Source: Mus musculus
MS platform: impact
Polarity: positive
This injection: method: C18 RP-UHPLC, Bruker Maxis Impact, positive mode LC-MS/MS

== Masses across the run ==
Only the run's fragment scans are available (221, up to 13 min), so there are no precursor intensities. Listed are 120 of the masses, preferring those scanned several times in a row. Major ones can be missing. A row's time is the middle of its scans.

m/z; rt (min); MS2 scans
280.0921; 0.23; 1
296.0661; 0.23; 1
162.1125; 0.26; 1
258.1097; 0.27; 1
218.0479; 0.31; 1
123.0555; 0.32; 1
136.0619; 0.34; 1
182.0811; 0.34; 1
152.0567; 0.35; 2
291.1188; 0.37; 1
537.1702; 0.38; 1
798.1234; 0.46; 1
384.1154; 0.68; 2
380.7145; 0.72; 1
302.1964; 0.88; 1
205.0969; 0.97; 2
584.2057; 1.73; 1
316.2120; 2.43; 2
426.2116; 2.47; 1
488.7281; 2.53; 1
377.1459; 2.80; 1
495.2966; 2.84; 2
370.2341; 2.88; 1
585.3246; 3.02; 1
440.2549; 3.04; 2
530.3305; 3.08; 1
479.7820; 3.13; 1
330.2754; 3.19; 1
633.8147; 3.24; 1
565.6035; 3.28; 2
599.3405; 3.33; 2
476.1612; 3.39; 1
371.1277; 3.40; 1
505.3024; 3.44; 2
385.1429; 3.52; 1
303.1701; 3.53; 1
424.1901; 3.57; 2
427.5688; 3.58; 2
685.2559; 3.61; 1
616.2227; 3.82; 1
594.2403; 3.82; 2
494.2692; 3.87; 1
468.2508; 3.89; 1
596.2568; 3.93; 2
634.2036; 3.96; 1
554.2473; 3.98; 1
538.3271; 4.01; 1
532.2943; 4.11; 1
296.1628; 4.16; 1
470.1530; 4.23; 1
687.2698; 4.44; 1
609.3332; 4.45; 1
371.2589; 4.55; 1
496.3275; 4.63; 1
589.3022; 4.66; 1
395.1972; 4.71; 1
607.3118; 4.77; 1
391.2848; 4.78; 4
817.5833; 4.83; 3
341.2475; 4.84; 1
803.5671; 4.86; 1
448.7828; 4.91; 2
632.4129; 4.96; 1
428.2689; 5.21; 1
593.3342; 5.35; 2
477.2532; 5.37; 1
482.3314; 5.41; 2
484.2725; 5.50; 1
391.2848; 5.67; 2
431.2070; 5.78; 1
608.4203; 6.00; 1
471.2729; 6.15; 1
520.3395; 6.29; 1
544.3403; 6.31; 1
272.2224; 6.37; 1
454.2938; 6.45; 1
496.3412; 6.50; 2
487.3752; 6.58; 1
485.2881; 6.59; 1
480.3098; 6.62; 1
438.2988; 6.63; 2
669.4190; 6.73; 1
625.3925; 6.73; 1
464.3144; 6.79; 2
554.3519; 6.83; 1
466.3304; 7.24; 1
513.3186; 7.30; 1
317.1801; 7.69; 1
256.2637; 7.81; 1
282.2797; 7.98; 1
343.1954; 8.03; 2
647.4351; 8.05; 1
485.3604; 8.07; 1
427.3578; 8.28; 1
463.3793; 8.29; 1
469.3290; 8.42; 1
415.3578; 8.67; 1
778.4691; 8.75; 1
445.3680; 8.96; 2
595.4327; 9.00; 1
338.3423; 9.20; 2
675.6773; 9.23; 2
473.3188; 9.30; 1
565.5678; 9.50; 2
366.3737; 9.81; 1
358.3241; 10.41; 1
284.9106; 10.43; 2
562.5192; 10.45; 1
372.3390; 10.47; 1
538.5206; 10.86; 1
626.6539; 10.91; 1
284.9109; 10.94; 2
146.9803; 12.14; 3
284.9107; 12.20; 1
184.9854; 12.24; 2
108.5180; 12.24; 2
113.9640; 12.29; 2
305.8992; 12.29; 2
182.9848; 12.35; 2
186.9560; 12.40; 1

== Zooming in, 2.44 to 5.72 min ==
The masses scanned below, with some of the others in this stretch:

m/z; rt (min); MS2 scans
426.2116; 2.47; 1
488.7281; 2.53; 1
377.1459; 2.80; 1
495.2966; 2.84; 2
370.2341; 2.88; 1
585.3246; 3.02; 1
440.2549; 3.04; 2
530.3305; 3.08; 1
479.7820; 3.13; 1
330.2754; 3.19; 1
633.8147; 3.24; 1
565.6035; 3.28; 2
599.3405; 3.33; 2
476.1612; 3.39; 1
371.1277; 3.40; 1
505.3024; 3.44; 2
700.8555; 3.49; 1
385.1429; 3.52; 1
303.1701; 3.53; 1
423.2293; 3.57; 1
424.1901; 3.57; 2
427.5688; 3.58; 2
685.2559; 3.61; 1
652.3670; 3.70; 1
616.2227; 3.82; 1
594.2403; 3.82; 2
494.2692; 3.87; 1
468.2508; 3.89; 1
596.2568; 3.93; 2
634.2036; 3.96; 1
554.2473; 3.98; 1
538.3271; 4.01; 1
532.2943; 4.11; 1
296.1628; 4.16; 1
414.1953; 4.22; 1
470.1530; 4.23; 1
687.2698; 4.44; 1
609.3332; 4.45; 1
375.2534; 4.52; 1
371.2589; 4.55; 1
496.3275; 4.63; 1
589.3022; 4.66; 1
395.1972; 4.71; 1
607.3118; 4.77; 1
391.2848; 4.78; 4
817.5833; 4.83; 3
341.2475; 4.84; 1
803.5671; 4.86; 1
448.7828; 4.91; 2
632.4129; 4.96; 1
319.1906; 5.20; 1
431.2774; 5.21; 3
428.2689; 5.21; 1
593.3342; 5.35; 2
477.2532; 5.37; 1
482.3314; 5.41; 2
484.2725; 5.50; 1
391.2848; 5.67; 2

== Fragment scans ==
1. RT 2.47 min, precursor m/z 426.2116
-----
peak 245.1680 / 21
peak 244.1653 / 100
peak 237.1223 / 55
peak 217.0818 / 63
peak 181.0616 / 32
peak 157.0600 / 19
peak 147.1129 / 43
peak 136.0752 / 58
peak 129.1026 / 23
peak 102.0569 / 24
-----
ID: Small ions: 147.1129 C6H15N2O2+, 129.1026 C6H13N2O+.

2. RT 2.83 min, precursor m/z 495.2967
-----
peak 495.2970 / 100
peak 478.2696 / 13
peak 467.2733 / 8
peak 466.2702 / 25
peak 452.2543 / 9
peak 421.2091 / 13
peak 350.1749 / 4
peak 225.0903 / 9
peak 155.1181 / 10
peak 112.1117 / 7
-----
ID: C28H39N4O4+; most likely C28H38N4O4 as [M+H]+. No structure assigned. Class: Macrolactams.
Annotated peaks:
- 112.1117 C7H14N+
- 155.1181 C8H15N2O+
- 225.0903 C13H11N3O+•
- 350.1749 C22H24NO3+
- 452.2543 C26H34N3O4+ loss of C2H5N
- 466.2702 C27H36N3O4+ loss of CH3N
- 478.2696 C28H36N3O4+ loss of NH3
- 495.2970 C28H39N4O4+ precursor
Structure candidates for C28H38N4O4 [M+H]+, most likely first:
- O=C1CC2NCCCNCCCCN(CCCN1)C(=O)CCc1ccc(O)c(c1)Oc1ccc2cc1 (in silico), p=0.17
- none of these, p=0.83

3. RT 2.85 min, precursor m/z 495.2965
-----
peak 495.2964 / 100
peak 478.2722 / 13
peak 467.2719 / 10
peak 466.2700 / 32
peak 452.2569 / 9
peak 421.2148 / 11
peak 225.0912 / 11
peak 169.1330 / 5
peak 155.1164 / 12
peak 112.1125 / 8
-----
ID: C28H39N4O4+; most likely C28H38N4O4 as [M+H]+. No structure assigned. Class: Macrolactams.
Annotated peaks:
- 112.1125 C7H14N+
- 169.1330 C9H17N2O+
- 225.0912 C15H13O2+
- 421.2148 C25H29N2O4+ loss of C3H10N2
- 452.2569 C26H34N3O4+ loss of C2H5N
- 466.2700 C27H36N3O4+ loss of CH3N
- 478.2722 C28H36N3O4+ loss of NH3
- 495.2964 C28H39N4O4+ precursor
Structure candidates for C28H38N4O4 [M+H]+, most likely first:
- O=C1CC2NCCCNCCCCN(CCCN1)C(=O)CCc1ccc(O)c(c1)Oc1ccc2cc1 (in silico), p=0.17
- none of these, p=0.83

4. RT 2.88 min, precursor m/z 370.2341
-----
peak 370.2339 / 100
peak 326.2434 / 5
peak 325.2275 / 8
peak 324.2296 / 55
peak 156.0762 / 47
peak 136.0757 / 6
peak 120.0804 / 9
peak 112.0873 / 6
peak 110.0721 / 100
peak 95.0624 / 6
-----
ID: Tentative composition C18H32N3O5+. Class: Carboxylic acids and derivatives.
Annotated peaks:
- 110.0721 C5H8N3+
- 112.0873 C5H10N3+
- 120.0804 C8H10N+
- 136.0757 C8H10NO+
- 156.0762 C6H10N3O2+
- 324.2296 C17H30N3O3+ loss of CH2O2
- 326.2434 C17H32N3O3+ loss of CO2
- 370.2339 C18H32N3O5+ precursor

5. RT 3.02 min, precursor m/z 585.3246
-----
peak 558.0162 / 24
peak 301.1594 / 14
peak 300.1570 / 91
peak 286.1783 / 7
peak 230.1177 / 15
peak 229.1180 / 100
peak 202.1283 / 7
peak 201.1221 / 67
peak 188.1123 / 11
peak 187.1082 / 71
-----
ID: C26H45N6O9+; most likely C26H44N6O9 as [M+H]+. No structure assigned. A better scan would help confirm this.
Annotated peaks:
- 187.1082 C8H15N2O3+
- 229.1180 C10H17N2O4+
- 230.1177 C14H16NO2+
Structure candidates for C26H44N6O9 [M+H]+, most likely first:
- CCC(C)C(N)C(=O)N1CCCC1C(=O)NC(CCC(=O)O)C(=O)NC(C(=O)NC(CC(N)=O)C(=O)O)C(C)CC (in silico), p=0.09
- CCC(C)C(N)C(=O)N1CCCC1C(=O)NC(CCC(=O)O)C(=O)NC(CC(C)C)C(=O)NC(CC(N)=O)C(=O)O (in silico), p=0.03
- none of these, p=0.88

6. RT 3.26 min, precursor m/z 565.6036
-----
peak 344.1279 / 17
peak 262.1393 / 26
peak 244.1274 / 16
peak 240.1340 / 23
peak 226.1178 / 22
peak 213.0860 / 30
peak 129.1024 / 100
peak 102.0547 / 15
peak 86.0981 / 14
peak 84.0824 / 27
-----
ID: Small ions: 129.1024 C6H13N2O+, 102.0547 C4H8NO2+.

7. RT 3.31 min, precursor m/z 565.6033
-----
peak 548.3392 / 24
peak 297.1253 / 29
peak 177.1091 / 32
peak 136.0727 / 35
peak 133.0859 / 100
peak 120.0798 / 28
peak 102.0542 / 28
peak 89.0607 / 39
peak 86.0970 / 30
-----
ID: Small ions: 133.0859 C6H13O3+, 86.0970 C5H12N+.

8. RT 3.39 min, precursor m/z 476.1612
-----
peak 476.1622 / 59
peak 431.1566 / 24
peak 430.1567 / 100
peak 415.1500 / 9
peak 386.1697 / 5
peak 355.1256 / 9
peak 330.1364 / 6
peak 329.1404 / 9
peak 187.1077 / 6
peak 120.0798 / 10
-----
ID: Ranked ion formulas (unconfirmed): C24H25F3N3O2S+ 0.50. Top candidate: [M+H]+ of C24H24F3N3O2S. Losses from the precursor: CH2O2 to 430.1567.

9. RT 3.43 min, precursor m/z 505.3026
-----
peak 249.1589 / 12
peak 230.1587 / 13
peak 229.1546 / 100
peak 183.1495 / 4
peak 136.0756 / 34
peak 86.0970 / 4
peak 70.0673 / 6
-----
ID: Tentatively CCC(C)C(NC(=O)C1CCCN1C(=O)C(NC(=O)C(N)Cc1ccc(O)cc1)C(C)CC)C(=O)O or a related isomer (C26H40N4O6, [M+H]+).
Annotated peaks:
- 86.0970 C5H12N+
- 136.0756 C8H10NO+
- 229.1546 C11H21N2O3+

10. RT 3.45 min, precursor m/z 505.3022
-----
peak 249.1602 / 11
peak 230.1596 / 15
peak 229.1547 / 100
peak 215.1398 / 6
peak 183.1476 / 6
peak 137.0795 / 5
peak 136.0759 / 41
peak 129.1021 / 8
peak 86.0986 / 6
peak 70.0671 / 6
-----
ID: Tentatively CCC(C)C(NC(=O)C1CCCN1C(=O)C(NC(=O)C(N)Cc1ccc(O)cc1)C(C)CC)C(=O)O or a related isomer (C26H40N4O6, [M+H]+).
Annotated peaks:
- 129.1021 C6H13N2O+
- 136.0759 C8H10NO+
- 215.1398 C10H19N2O3+
- 229.1547 C11H21N2O3+
- 249.1602 C14H21N2O2+
Structure candidates for C26H40N4O6 [M+H]+, most likely first:
- CCC(C)C(NC(=O)C1CCCN1C(=O)C(NC(=O)C(N)Cc1ccc(O)cc1)C(C)CC)C(=O)O, p=0.38
- CCC(C)C(NC(=O)C1CCCN1C(=O)C(CC(C)C)NC(=O)C(N)Cc1ccc(O)cc1)C(=O)O (in silico), p=0.03
- CCC(C)C(NC(=O)C(N)Cc1ccc(O)cc1)C(=O)N1CCCC1C(=O)NC(CC(C)C)C(=O)O (in silico), p=0.03
- none of these, p=0.56

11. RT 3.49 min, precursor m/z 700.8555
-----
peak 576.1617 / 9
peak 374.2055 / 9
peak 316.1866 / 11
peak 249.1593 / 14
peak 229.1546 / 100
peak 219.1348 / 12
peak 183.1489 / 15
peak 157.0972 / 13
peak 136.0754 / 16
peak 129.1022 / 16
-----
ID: Small ions: 157.0972 C7H13N2O2+, 129.1022 C6H13N2O+.

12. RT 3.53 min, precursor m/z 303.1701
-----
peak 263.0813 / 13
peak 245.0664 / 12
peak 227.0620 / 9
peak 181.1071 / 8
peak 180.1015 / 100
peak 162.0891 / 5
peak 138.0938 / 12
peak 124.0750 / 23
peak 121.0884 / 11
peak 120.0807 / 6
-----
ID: Composition C17H23N2O3+; not identified further. A better scan would help confirm this.
Annotated peaks:
- 120.0807 C8H10N+
- 121.0884 C8H11N+•
- 124.0750 C7H10NO+
- 180.1015 C10H14NO2+

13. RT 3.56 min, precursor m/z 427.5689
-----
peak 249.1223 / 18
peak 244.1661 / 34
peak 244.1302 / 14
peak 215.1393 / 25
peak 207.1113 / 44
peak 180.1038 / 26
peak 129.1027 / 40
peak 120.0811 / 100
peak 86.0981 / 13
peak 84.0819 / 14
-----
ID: Small ions: 129.1027 C6H13N2O+, 120.0811 C8H10N+.

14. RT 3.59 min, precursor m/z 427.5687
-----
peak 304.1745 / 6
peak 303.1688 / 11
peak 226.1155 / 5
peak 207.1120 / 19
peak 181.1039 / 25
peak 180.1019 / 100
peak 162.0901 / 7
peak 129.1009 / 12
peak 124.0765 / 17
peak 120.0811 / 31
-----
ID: Small ions: 124.0765 C7H10NO+, 120.0811 C8H10N+.

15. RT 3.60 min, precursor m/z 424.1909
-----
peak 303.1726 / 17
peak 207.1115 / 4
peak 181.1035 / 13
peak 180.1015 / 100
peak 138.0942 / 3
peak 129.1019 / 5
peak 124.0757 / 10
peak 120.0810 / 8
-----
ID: Small ions: 124.0757 C7H10NO+, 120.0810 C8H10N+.

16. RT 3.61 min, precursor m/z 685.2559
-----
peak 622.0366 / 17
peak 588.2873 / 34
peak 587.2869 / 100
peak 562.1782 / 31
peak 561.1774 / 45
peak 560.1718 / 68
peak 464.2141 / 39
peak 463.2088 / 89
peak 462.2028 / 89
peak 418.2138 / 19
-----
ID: C33H41N4O10S+; most likely C33H40N4O10S as [M+H]+. No structure assigned. Class: Tetrapyrroles and derivatives.
Annotated peaks:
- 418.2138 C25H28N3O3+
- 462.2028 C26H28N3O5+
- 560.1718 C26H30N3O9S+
- 561.1774 C31H29O10+
- 562.1782 C30H30N2O7S+•
- 587.2869 C33H39N4O6+ loss of H2O4S

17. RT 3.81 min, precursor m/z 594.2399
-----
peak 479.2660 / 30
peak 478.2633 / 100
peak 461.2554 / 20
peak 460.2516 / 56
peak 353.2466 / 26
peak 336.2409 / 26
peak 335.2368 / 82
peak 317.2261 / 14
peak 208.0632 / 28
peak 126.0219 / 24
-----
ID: C26H44NO10S2+; most likely C26H43NO10S2 as [M+H]+. No structure assigned.

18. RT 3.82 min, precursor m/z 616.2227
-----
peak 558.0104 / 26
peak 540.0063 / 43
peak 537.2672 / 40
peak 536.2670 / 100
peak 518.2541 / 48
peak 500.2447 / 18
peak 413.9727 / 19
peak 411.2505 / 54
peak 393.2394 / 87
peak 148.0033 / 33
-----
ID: Comes out with scan 17, and together they fit one molecule, C26H43NO10S2, as [M+H]+ there and [M+Na]+ here. That would make the ion C26H43NNaO10S2+.
Annotated peaks:
- 411.2505 C24H36NaO4+
- 500.2447 C25H40O8S+•
- 518.2541 C26H41NNaO6S+ loss of H2O4S
- 536.2670 C26H43NNaO7S+ loss of SO3
- 537.2672 C26H42NaO10+ loss of HNS2

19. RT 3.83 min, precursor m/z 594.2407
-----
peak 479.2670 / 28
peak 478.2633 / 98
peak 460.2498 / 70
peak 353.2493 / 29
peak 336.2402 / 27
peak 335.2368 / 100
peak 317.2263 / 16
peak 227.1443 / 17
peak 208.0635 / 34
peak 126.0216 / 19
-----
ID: C26H44NO10S2+; most likely C26H43NO10S2 as [M+H]+. No structure assigned. Class: Steroids and steroid derivatives.
Annotated peaks:
- 126.0216 C2H8NO3S+
- 208.0635 C7H14NO4S+
- 227.1443 C16H19O+
- 317.2263 C24H29+
- 335.2368 C24H31O+
- 353.2493 C24H33O2+
- 460.2498 C23H40O7S+•
Structure candidates for C26H43NO10S2 [M+H]+, most likely first:
- CC(CCC(=O)NCCS(=O)(=O)O)C1CCC2C3C(=O)CC4CC(OS(=O)(=O)O)CCC4(C)C3CC(O)C12C (in silico), p=0.04
- CC(CCC(=O)NCCS(=O)(=O)O)C1CCC2C3C(OS(=O)(=O)O)CC4CC(=O)CCC4(C)C3CC(O)C12C (in silico), p=0.03
- CC(CCC(=O)NCCS(=O)(=O)O)C1CCC2C3C(O)CC4CC(=O)CCC4(C)C3CC(OS(=O)(=O)O)C12C (in silico), p=0.03
- none of these, p=0.90

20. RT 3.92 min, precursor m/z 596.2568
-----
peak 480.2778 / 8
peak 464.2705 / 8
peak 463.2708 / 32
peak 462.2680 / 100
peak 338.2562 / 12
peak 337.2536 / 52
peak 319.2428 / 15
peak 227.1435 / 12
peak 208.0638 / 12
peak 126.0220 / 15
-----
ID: Composition C26H46NO10S2+; not identified further.

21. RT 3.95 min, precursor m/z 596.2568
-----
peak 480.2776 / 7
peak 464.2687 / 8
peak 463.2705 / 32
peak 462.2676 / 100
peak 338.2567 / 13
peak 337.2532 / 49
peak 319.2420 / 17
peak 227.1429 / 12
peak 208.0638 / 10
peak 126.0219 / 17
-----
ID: Composition C26H46NO10S2+; not identified further.

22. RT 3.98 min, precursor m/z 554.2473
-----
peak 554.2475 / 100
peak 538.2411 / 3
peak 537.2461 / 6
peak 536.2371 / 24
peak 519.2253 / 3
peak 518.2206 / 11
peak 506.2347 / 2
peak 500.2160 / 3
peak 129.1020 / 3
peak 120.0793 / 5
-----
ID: Losses from the precursor: H2O to 536.2371, 3 H2O to 500.2160.

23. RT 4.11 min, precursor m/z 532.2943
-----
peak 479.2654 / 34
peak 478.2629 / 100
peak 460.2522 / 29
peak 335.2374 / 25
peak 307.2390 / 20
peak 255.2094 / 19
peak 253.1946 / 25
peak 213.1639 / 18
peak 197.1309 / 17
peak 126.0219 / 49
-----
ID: C26H46NO8S+; most likely C26H45NO8S as [M+H]+. No structure assigned. Class: Steroids and steroid derivatives.
Annotated peaks:
- 126.0219 C2H8NO3S+
- 213.1639 C16H21+
- 253.1946 C19H25+
- 335.2374 C24H31O+
- 460.2522 C26H38NO4S+
- 478.2629 C26H40NO5S+ loss of 3 H2O
Structure candidates for C26H45NO8S [M+H]+, most likely first:
- CC(CC(O)C(=O)NCCS(=O)(=O)O)C1CCC2C3C(O)CC4CC(O)CCC4(C)C3CC(O)C12C, p=0.45
- CC(CC(O)C(=O)NCCS(=O)(=O)O)C1CC(O)C2C3C(O)CC4CC(O)CCC4(C)C3CCC12C, p=0.07
- none of these, p=0.48

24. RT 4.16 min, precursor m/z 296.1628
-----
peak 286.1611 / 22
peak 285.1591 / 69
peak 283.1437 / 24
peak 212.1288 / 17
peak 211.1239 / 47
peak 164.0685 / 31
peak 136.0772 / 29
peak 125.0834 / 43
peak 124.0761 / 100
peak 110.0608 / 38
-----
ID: Small ions: 124.0761 C7H10NO+, 110.0608 C6H8NO+.

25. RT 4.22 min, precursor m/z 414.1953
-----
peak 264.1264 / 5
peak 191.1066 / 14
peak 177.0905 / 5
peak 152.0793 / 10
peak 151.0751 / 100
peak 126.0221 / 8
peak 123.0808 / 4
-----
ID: Composition C20H32NO6S+; not identified further. Class: Benzopyrans.
Annotated peaks:
- 123.0808 C8H11O+
- 126.0221 C2H8NO3S+
- 151.0751 C9H11O2+
- 177.0905 C11H13O2+
- 191.1066 C12H15O2+
- 264.1264 C11H22NO4S+

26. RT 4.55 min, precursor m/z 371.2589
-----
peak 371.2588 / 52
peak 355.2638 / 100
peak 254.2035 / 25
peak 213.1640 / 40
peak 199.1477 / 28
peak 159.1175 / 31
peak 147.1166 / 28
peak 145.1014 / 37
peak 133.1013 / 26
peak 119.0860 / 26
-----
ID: Composition C24H35O3+; not identified further. Class: Steroids and steroid derivatives.
Annotated peaks:
- 119.0860 C9H11+
- 133.1013 C10H13+
- 145.1014 C11H13+
- 147.1166 C11H15+
- 159.1175 C12H15+
- 199.1477 C15H19+
- 213.1640 C16H21+
- 254.2035 C19H26+•
- 371.2588 C24H35O3+ precursor

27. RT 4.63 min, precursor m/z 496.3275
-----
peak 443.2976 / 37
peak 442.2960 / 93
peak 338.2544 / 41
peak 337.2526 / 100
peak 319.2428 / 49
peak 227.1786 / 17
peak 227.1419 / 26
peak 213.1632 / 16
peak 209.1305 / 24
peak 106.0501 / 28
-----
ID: [M+H]+ of Ser-CA (C27H45NO7); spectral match. CC(CCC(=O)NC(CO)C(=O)O)C1CCC2C3C(O)CC4CC(O)CCC4(C)C3CC(O)C12C.
Annotated peaks:
- 106.0501 C3H8NO3+
- 319.2428 C24H31+
- 337.2526 C24H33O+
- 442.2960 C27H40NO4+ loss of 3 H2O

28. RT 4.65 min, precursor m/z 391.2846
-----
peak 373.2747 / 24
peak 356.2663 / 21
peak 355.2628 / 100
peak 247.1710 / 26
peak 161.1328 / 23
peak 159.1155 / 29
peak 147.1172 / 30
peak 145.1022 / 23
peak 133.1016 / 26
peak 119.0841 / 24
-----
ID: C24H39O4+; most likely C24H38O4 as [M+H]+. No structure assigned.
Annotated peaks:
- 133.1016 C10H13+
- 145.1022 C11H13+
- 147.1172 C11H15+
- 161.1328 C12H17+
- 355.2628 C24H35O2+ loss of 2 H2O
- 373.2747 C24H37O3+ loss of H2O
Structure candidates, most likely first:
- CC(CCC(=O)O)C1CCC2C3CC(=O)C4CC(O)CCC4(C)C3CCC12C as [M+H]+, p=0.16
- 3beta,7beta-Dihydroxychol-5-en-24-oic Acid, CC(CCC(=O)O)C1CCC2C3C(O)C=C4CC(O)CCC4(C)C3CCC12C as [M+H]+, p=0.06
- Muricholic acid, CC(CCC(=O)O)C1CCC2C3C(O)C(O)C4CC(O)CCC4(C)C3CCC12C as [M+H-H2O]+, p=0.04
- 12alpha-hydroxy-3-oxo-5beta-cholan-24-oate, CC(CCC(=O)O)C1CCC2C3CCC4CC(=O)CCC4(C)C3CC(O)C12C as [M+H]+, p=0.04
- none of these, p=0.70

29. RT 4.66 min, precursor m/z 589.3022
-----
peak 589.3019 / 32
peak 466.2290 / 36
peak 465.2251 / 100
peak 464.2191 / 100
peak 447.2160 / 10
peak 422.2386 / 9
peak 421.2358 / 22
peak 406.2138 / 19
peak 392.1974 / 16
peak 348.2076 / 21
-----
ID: C33H41N4O6+; most likely C33H40N4O6 as [M+H]+. No structure assigned. Class: Tetrapyrroles and derivatives.
Annotated peaks:
- 348.2076 C22H26N3O+
- 392.1974 C23H26N3O3+
- 406.2138 C24H28N3O3+
- 421.2358 C22H33N2O6+
- 464.2191 C26H30N3O5+
- 465.2251 C26H31N3O5+•
- 589.3019 C33H41N4O6+ precursor
Structure candidates for C33H40N4O6 [M+H]+, most likely first:
- CC=C1C(=CC2=NC(=Cc3[nH]c(CC4NC(=O)C(CC)=C4C)c(C)c3CCC(=O)O)C(CCC(=O)O)=C2C)NC(=O)C1C (in silico), p=0.13
- none of these, p=0.87

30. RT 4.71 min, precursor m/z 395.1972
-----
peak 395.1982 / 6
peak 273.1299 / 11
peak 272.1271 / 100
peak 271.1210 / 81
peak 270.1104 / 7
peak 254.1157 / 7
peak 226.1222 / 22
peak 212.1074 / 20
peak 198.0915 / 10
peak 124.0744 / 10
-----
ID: Tentative composition C23H27N2O4+. A better scan would help confirm this.
Annotated peaks:
- 198.0915 C13H12NO+
- 212.1074 C14H14NO+
- 226.1222 C15H16NO+
- 271.1210 C16H17NO3+•
- 395.1982 C23H27N2O4+ precursor

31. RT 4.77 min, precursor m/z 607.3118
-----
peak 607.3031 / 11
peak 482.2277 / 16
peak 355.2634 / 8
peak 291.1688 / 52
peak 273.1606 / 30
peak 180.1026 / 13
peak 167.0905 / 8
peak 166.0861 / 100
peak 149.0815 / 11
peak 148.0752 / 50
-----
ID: C33H43N4O7+; most likely C33H42N4O7 as [M+H]+. No structure assigned. Class: Tetrapyrroles and derivatives.
Annotated peaks:
- 148.0752 C9H10NO+
- 166.0861 C9H12NO2+
- 180.1026 C10H14NO2+
- 273.1606 C16H21N2O2+
- 355.2634 C24H35O2+
- 482.2277 C26H32N3O6+

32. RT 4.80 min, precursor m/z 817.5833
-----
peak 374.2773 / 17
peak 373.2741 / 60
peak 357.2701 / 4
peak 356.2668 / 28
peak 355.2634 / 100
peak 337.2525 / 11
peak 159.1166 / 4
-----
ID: Composition C48H81O10+; not identified further. Class: Steroids and steroid derivatives.
Annotated peaks:
- 159.1166 C12H15+
- 337.2525 C24H33O+
- 355.2634 C24H35O2+
- 373.2741 C24H37O3+

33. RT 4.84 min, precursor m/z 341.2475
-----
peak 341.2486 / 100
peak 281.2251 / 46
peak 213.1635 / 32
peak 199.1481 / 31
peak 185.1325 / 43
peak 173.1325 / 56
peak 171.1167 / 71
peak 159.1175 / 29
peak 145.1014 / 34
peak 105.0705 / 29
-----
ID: C23H33O2+; most likely C23H36O4 as [M+H-2H2O]+. No structure assigned. Class: Steroids and steroid derivatives.
Annotated peaks:
- 105.0705 C8H9+
- 145.1014 C11H13+
- 159.1175 C12H15+
- 171.1167 C13H15+
- 173.1325 C13H17+
- 185.1325 C14H17+
- 199.1481 C15H19+
- 213.1635 C16H21+
- 341.2486 C23H33O2+ precursor
Structure candidates for C23H36O4 [M+H-2H2O]+, most likely first:
- CC(CC(=O)O)C1CCC2C3C=CC4CC(O)CCC4(C)C3CC(O)C12C, p=0.08
- CC(CC(=O)O)C1C=CC2C3C(O)CC4CC(O)CCC4(C)C3CCC12C (in silico), p=0.03
- none of these, p=0.89

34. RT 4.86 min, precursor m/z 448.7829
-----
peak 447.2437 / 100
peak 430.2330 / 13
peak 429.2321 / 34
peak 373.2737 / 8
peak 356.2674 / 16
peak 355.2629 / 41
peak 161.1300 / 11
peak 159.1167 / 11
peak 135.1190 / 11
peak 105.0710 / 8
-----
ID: Small ions: 159.1167 C12H15+.

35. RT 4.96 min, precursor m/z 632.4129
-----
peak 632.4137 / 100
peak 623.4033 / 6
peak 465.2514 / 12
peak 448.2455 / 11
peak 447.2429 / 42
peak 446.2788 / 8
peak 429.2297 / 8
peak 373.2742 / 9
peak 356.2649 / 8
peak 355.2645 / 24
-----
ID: Not annotated.

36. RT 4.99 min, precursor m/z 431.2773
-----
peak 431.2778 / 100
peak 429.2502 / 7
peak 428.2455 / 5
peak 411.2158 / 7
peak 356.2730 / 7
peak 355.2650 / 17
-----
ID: Tentative composition C24H40NaO5+.
Annotated peaks:
- 355.2650 C24H35O2+
- 356.2730 C24H36O2+•
- 431.2778 C24H40NaO5+ precursor

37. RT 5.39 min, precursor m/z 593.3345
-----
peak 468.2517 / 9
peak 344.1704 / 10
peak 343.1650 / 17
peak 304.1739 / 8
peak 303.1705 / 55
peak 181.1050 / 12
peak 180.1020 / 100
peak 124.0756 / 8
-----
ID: Tentatively Urobilinogen, CCC1=C(C)C(Cc2[nH]c(Cc3[nH]c(CC4NC(=O)C(C)=C4CC)c(C)c3CCC(=O)O)c(CCC(=O)O)c2C)NC1=O (C33H44N4O6, [M+H]+).
Annotated peaks:
- 124.0756 C7H10NO+
- 180.1020 C10H14NO2+
- 303.1705 C17H23N2O3+
- 343.1650 C19H23N2O4+
- 344.1704 C14H24N4O6+•
Structure candidates for C33H44N4O6 [M+H]+, most likely first:
- Urobilinogen, CCC1=C(C)C(Cc2[nH]c(Cc3[nH]c(CC4NC(=O)C(C)=C4CC)c(C)c3CCC(=O)O)c(CCC(=O)O)c2C)NC1=O, p=0.69
- CCC1=C(C)C(Cc2[nH]c(Cc3[nH]c(CC4NC(=O)C(CC)=C4C)c(C)c3CCC(=O)O)c(CCC(=O)O)c2C)NC1=O, p=0.06
- none of these, p=0.25

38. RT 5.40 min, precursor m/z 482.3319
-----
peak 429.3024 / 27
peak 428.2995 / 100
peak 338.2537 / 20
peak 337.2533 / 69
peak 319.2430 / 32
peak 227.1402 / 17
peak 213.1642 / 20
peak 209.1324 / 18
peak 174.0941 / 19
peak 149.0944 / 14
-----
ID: Tentatively CSCCNC(=O)CCC(C)C1CCC2C3C(O)CC4CC(O)CCC4(C)C3CC(O)C12C (C27H47NO4S, [M+H]+).
Annotated peaks:
- 209.1324 C16H17+
- 213.1642 C16H21+
- 319.2430 C24H31+
- 337.2533 C24H33O+
- 428.2995 C27H42NOS+ loss of 3 H2O
Structure candidates for C27H47NO4S [M+H]+, most likely first:
- CSCCNC(=O)CCC(C)C1CCC2C3C(O)CC4CC(O)CCC4(C)C3CC(O)C12C, p=0.52
- CSCCNC(=O)CCC(C)C1CCC2C3C(O)C(O)C4CC(O)CCC4(C)C3CCC12C, p=0.09
- none of these, p=0.39

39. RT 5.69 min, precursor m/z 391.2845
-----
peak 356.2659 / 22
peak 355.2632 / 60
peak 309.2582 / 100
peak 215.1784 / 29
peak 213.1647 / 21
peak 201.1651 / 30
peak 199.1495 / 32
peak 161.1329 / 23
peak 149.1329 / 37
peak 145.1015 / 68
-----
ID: [M+H]+, C24H38O4, CC(CCC(=O)O)C1CCC2C3CCC4CC(O)CCC4(C)C3CC(=O)C12C, 12-Ketolithocholic acid [level 2].
Annotated peaks:
- 145.1015 C11H13+
- 149.1329 C11H17+
- 161.1329 C12H17+
- 201.1651 C15H21+
- 213.1647 C16H21+
- 309.2582 C23H33+
- 355.2632 C24H35O2+ loss of 2 H2O

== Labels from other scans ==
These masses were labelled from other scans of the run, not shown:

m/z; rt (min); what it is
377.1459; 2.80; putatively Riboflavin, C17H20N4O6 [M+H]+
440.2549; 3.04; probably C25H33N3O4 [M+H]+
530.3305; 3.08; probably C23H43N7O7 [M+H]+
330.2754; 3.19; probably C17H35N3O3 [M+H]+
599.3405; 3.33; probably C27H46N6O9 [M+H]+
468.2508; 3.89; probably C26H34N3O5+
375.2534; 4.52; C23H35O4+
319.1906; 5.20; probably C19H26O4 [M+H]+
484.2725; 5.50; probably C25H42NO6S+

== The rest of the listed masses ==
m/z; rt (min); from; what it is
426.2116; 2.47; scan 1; unknown
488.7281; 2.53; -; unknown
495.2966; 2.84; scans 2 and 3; probably C28H38N4O4 [M+H]+
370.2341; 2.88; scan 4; tentatively C18H32N3O5+
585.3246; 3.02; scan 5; probably C26H44N6O9 [M+H]+
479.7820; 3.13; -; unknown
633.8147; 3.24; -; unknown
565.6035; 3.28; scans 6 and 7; unknown
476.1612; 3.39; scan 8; unknown
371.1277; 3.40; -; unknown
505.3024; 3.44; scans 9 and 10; tentatively CCC(C)C(NC(=O)C1CCCN1C(=O)C(NC(=O)C(N)Cc1ccc(O)cc1)C(C)CC)C(=O)O or an isomer, C26H40N4O6 [M+H]+
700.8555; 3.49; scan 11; unknown
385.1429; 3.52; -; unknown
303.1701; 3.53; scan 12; probably C17H23N2O3+
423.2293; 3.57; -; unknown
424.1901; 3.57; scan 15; unknown
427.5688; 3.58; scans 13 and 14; unknown
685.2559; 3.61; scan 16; probably C33H40N4O10S [M+H]+
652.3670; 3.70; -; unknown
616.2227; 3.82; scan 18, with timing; probably [M+Na]+ of the molecule that gives 594.2403 (C26H43NO10S2)
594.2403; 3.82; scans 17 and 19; probably C26H43NO10S2 [M+H]+
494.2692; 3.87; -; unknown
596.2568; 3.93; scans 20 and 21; probably C26H46NO10S2+
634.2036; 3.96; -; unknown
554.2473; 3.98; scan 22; unknown
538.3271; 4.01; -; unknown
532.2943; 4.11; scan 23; probably C26H45NO8S [M+H]+
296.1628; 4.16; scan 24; unknown
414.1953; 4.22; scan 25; C20H32NO6S+
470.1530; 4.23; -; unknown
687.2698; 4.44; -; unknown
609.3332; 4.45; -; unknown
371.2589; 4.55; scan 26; C24H35O3+
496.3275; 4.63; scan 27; putatively Ser-CA, C27H45NO7 [M+H]+
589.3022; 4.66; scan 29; probably C33H40N4O6 [M+H]+
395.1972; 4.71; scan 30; tentatively C23H27N2O4+
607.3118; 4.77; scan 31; probably C33H42N4O7 [M+H]+
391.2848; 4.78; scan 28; probably C24H38O4 [M+H]+
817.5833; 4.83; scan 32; C48H81O10+
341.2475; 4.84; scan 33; probably C23H36O4 [M+H-2H2O]+
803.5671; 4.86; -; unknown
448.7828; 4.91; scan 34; unknown
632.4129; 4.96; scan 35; unknown
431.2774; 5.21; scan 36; tentatively C24H40NaO5+
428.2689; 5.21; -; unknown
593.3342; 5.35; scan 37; tentatively Urobilinogen, C33H44N4O6 [M+H]+
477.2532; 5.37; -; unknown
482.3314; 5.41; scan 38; tentatively CSCCNC(=O)CCC(C)C1CCC2C3C(O)CC4CC(O)CCC4(C)C3CC(O)C12C, C27H47NO4S [M+H]+
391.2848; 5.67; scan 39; putatively 12-Ketolithocholic acid, C24H38O4 [M+H]+

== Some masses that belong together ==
- At 3.82 min, 2 masses probably come from one molecule, C26H43NO10S2: 594.2403 [M+H]+ and 616.2227 [M+Na]+.